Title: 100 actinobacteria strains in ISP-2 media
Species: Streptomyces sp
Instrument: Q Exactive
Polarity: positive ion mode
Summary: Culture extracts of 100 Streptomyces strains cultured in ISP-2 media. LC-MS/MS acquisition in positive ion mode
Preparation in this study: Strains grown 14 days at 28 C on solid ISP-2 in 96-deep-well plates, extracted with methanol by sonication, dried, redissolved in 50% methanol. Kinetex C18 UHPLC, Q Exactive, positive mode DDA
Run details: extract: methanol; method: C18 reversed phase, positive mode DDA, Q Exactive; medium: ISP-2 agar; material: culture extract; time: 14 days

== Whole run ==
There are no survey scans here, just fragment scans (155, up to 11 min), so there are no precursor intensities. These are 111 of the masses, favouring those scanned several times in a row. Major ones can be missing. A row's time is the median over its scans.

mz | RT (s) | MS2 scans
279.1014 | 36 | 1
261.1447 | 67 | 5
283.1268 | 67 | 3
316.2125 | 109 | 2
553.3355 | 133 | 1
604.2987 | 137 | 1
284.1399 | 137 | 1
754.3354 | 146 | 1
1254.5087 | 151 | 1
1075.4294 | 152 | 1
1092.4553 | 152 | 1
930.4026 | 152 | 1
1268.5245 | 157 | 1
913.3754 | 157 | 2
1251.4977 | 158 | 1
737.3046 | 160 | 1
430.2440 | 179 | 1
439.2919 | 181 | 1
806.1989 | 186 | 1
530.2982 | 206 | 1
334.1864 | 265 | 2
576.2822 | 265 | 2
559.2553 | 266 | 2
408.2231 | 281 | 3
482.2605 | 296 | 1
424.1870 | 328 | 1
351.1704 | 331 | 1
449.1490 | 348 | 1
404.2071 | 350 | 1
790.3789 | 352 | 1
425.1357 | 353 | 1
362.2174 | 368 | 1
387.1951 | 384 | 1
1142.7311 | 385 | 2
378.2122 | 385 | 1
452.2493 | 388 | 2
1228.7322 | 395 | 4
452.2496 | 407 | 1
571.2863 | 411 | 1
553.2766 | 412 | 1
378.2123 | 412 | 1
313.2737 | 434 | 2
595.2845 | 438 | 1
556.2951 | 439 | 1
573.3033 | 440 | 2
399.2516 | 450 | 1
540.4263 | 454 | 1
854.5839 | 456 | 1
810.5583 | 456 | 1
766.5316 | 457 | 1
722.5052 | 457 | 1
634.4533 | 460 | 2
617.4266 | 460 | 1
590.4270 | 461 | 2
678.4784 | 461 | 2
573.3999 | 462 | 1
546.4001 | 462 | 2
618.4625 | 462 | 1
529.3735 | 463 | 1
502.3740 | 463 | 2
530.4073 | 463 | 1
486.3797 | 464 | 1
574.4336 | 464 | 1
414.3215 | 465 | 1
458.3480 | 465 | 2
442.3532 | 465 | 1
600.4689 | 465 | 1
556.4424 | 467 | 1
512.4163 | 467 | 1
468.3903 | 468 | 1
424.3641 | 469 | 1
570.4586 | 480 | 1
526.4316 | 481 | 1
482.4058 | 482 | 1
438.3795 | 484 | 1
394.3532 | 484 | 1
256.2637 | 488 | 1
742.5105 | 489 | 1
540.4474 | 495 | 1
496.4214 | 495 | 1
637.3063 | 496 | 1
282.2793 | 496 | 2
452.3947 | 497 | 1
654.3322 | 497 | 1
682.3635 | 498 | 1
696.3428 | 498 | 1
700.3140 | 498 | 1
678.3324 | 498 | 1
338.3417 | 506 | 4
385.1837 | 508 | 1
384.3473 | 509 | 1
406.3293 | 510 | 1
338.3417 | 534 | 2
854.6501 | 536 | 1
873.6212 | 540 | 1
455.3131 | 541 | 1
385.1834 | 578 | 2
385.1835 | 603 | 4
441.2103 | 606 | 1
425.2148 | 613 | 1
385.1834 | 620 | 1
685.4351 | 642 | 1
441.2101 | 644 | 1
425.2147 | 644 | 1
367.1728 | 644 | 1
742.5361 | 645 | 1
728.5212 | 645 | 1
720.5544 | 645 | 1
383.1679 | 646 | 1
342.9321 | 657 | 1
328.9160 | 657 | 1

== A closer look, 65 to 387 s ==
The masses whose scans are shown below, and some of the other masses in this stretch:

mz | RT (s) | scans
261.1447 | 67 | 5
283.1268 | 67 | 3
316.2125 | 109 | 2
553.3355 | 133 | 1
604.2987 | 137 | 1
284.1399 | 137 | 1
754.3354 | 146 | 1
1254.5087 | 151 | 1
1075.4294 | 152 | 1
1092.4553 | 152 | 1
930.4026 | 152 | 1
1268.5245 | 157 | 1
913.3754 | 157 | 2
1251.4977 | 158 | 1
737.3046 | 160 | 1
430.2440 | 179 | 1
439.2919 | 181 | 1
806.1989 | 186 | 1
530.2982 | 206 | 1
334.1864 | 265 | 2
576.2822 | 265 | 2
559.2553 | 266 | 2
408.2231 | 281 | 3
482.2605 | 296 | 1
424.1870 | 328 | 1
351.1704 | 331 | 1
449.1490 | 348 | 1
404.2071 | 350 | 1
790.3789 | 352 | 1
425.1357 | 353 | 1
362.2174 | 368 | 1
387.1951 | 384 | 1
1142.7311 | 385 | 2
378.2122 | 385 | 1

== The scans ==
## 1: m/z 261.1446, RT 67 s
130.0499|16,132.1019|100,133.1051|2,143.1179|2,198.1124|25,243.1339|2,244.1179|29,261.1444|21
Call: Tentatively gamma-Glutamylleucine, CC(C)CC(NC(=O)CCC(N)C(=O)O)C(=O)O or a related isomer (C11H20N2O5, [M+H]+). Confidence 0.67. Class: Carboxylic acids and derivatives.

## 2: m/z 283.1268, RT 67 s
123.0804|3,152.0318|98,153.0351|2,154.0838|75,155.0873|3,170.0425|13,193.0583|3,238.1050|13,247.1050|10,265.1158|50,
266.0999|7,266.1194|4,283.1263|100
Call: Comes out with scan 1, and together they fit one molecule, C11H20N2O5, as [M+H]+ there and [M+Na]+ here. Tentatively gamma-Glutamylleucine, CC(C)CC(NC(=O)CCC(N)C(=O)O)C(=O)O or a related isomer (C11H20N2O5, [M+Na]+). Confidence 0.54. Class: Carboxylic acids and derivatives.
Chance of each structure for C11H20N2O5 [M+Na]+:
gamma-Glutamylleucine, CC(C)CC(NC(=O)CCC(N)C(=O)O)C(=O)O (0.15)
gamma-Glu-Ile, CCC(C)C(NC(=O)CCC(N)C(=O)O)C(=O)O (0.05)
other (0.80)

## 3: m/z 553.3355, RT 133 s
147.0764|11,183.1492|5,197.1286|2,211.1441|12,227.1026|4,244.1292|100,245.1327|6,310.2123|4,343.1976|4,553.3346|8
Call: Tentatively CC(C)CC(N)C(=O)N1CCCC1C(=O)NC(C(=O)N1CCCC1C(=O)NC(CCC(N)=O)C(=O)O)C(C)C or a related isomer (C26H44N6O7, [M+H]+). Confidence 0.54.

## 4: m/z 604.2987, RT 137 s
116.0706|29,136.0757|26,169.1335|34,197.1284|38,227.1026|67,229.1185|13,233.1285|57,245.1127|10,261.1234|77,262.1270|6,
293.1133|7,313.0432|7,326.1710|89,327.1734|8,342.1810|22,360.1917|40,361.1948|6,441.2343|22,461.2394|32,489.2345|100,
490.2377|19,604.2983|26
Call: [M+H]+ of C29H41N5O9; probably beta-casochemotide-1, CC(C)C(NC(=O)C1CCCN1C(=O)C(N)Cc1ccc(O)cc1)C(=O)NC(CCC(=O)O)C(=O)N1CCCC1C(=O)O or a near isomer. Confidence 0.74. Class: Polypeptides.

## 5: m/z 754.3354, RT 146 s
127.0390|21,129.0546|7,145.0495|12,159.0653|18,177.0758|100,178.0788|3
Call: C29H56NO21+; most likely C29H52O21 as [M+NH4]+. No structure assigned. Confidence 0.81. Class: Organooxygen compounds.
Chance of each structure for C29H52O21 [M+NH4]+:
COC1C(CO)OC(OCC2OC(OC3C(CO)OC(C)C(O)C3O)C(O)C(O)C2OC2OC(CO)C(OC)C(O)C2OCCO)C(O)C1O (0.43)
CCOC1C(CO)OC(OC2C(COC3OC(CO)C(OC4OC(CO)C(OCC)C(O)C4O)C(O)C3O)OC(OC)C(O)C2O)C(O)C1O (0.10)
COC1OC(CO)C(OC2OC(CO)C(OC3OC(CO)C(OC4OC(CO)C(O)C(OC)C4O)C(OC)C3O)C(OC)C2O)C(OC)C1O (in silico) (0.05)
other (0.42)

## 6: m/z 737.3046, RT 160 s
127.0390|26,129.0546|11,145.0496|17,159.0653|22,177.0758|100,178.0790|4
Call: Tentative composition C29H53O21+. Confidence 0.77.

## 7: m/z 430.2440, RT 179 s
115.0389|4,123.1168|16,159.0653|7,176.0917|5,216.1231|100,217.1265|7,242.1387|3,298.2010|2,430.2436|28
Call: Likely COC(=O)CCC(=O)OCCN1C(C)(C)CC(OC(=O)CCC(=O)OC)CC1(C)C (C21H35NO8, [M+H]+). Confidence 0.78. Class: Carboxylic acids and derivatives.
Chance of each structure for C21H35NO8 [M+H]+:
COC(=O)CCC(=O)OCCN1C(C)(C)CC(OC(=O)CCC(=O)OC)CC1(C)C (0.78)
other (0.22)

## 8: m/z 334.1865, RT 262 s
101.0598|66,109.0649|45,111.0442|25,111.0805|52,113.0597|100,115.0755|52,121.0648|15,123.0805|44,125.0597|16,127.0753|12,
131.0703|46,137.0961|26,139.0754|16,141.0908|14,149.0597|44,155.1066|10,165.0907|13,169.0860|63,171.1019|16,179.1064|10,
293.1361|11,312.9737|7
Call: C15H28NO7+; most likely C15H24O7 as [M+NH4]+. No structure assigned. Confidence 0.87.

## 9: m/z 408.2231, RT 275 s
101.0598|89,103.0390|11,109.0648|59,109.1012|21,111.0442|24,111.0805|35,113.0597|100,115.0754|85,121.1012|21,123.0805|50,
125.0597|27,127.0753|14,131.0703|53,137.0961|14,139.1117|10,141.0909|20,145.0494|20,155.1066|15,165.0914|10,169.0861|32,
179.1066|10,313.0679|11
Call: C18H34NO9+; most likely C18H30O9 as [M+NH4]+. No structure assigned. Confidence 0.76.

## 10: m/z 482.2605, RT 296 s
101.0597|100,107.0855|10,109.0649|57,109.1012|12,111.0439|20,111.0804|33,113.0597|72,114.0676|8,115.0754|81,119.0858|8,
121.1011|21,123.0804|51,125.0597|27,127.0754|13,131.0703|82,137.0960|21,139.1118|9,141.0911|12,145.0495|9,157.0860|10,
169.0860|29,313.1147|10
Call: Candidate ion formulas, none certain: C21H40NO11+ 0.60. The first would be C21H36O11 as [M+NH4]+. Fragments with one fitting formula: 131.0703 C6H11O3+, 127.0754 C7H11O2+, 121.1011 C9H13+, 109.0649 C7H9O+, 101.0597 C5H9O2+.

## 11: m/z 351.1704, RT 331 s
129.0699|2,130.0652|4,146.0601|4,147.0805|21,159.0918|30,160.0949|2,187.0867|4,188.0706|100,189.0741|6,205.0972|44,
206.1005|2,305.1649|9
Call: C21H23N2O3+; most likely C21H22N2O3 as [M+H]+. No structure assigned. Confidence 0.97. Class: Carboxylic acids and derivatives.

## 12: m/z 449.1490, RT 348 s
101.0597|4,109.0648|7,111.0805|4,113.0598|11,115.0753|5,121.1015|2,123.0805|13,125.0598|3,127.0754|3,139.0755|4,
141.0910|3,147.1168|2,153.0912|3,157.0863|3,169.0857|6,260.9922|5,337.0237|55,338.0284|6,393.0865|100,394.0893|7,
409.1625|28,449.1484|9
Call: Candidate ion formulas, none certain: C28H21N2O4+ 0.26. Losses from the precursor: C4H8 to 393.0865. Fragments with one fitting formula: 123.0805 C8H11O+, 113.0598 C6H9O2+, 109.0648 C7H9O+.

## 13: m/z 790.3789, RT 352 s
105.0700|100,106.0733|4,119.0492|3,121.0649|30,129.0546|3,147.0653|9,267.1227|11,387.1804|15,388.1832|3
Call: C44H56NO12+; most likely C22H26O6 as [2M+NH4]+. No structure assigned. This ion alone may not settle the call. Confidence 0.89.

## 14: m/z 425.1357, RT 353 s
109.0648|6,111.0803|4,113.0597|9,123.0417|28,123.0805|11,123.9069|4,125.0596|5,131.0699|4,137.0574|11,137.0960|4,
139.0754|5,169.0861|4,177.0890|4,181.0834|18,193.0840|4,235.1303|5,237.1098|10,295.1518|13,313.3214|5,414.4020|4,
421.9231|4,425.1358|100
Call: Tentative composition C22H26KO6+. This ion alone may not settle the call.

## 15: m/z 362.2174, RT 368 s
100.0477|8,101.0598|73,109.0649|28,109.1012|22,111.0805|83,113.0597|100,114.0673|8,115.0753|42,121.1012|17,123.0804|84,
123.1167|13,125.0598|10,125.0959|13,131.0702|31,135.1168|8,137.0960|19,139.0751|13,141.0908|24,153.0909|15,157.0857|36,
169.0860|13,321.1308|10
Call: C17H32NO7+; most likely C17H28O7 as [M+NH4]+. No structure assigned. Confidence 0.76.

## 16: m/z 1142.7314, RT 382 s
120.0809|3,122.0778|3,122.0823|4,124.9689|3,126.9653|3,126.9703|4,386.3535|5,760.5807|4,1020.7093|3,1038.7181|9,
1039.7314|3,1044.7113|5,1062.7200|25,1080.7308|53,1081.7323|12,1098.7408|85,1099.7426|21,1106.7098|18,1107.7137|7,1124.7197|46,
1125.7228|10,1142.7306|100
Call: Tentatively Niphimycin, CNC(=N)NCCCC=CCCCC(C)CC(C)C1OC(=O)C(C)C(O)C=CC(C)C(O)CC(O)C(C)C(O)CCC(C)C(O)CC2(O)OC(CC(OC(=O)CC(=O)O)CC(O)CC(O)C(C)C(O)C=CC=CC1C)CC(O)C2O or a related isomer (C59H103N3O18, [M+H]+). Confidence 0.52. Class: Macrolides and analogues.
Chance of each structure for C59H103N3O18 [M+H]+:
Niphimycin, CNC(=N)NCCCC=CCCCC(C)CC(C)C1OC(=O)C(C)C(O)C=CC(C)C(O)CC(O)C(C)C(O)CCC(C)C(O)CC2(O)OC(CC(OC(=O)CC(=O)O)CC(O)CC(O)C(C)C(O)C=CC=CC1C)CC(O)C2O (0.25)
Scopafungin, CC(CCCC=CCCCN(C)C(=N)N)CC(C)C1OC(=O)C(C)C(O)C=CC(C)C(O)C(C)C(O)C(C)C(O)CCCC(O)CC2(O)OC(CC(OC(=O)CC(=O)O)CC(O)CC(O)C(C)C(O)C=CC=CC1C)CC(O)C2O (0.21)
niphimycin C, CN=C(N)NCCCC=CCCCC(C)CC(C)C1OC(=O)C(C)C(O)C=CC(C)C(O)CC(O)C(C)C(O)CCC(C)C(O)CC2(O)OC(CC(O)CC(OC(=O)CC(=O)O)CC(O)C(C)C(O)C=CC=CC1C)CC(O)C2O (0.11)
other (0.43)

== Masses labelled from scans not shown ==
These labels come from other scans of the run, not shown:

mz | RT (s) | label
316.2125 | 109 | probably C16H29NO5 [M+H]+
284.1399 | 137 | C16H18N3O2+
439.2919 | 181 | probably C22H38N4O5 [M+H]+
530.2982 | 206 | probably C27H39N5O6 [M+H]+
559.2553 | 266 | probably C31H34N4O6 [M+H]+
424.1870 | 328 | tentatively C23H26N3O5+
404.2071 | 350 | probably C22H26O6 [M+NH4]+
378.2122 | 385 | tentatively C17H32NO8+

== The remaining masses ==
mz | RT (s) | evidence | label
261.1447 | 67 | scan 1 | tentatively gamma-Glutamylleucine or an isomer, C11H20N2O5 [M+H]+
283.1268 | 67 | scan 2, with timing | probably [M+Na]+ of the molecule that gives 261.1447 (tentatively gamma-Glutamylleucine or an isomer)
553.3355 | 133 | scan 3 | tentatively CC(C)CC(N)C(=O)N1CCCC1C(=O)NC(C(=O)N1CCCC1C(=O)NC(CCC(N)=O)C(=O)O)C(C)C or an isomer, C26H44N6O7 [M+H]+
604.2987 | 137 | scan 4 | likely beta-casochemotide-1 or an isomer, C29H41N5O9 [M+H]+
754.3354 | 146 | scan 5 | probably C29H52O21 [M+NH4]+
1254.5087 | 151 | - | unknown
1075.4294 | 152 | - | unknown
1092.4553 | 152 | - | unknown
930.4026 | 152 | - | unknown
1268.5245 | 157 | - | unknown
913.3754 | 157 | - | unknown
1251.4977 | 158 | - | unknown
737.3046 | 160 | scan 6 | tentatively C29H53O21+
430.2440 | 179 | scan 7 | likely COC(=O)CCC(=O)OCCN1C(C)(C)CC(OC(=O)CCC(=O)OC)CC1(C)C, C21H35NO8 [M+H]+, usually a lab contaminant
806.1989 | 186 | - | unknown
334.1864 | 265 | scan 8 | probably C15H24O7 [M+NH4]+
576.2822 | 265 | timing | probably [M+NH4]+ of the molecule that gives 559.2553 (C31H34N4O6)
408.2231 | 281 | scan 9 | probably C18H30O9 [M+NH4]+
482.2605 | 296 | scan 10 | unknown
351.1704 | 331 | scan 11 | probably C21H22N2O3 [M+H]+
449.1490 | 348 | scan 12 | unknown
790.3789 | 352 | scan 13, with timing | probably [2M+NH4]+ of the molecule that gives 404.2071 (C22H26O6)
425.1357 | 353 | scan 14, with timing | probably [M+K]+ of the molecule that gives 404.2071 (C22H26O6)
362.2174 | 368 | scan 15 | probably C17H28O7 [M+NH4]+
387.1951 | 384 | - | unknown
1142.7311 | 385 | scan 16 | tentatively Niphimycin or an isomer, C59H103N3O18 [M+H]+

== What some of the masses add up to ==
- At 67 s, 2 masses probably come from one molecule, tentatively gamma-Glutamylleucine or an isomer (C11H20N2O5): 261.1447 [M+H]+ and 283.1268 [M+Na]+.
- At 266 s, 2 masses probably come from one molecule, C31H34N4O6: 559.2553 [M+H]+ and 576.2822 [M+NH4]+.
- At 350 s, 3 masses probably come from one molecule, C22H26O6: 404.2071 [M+NH4]+, 425.1357 [M+K]+ and 790.3789 [2M+NH4]+.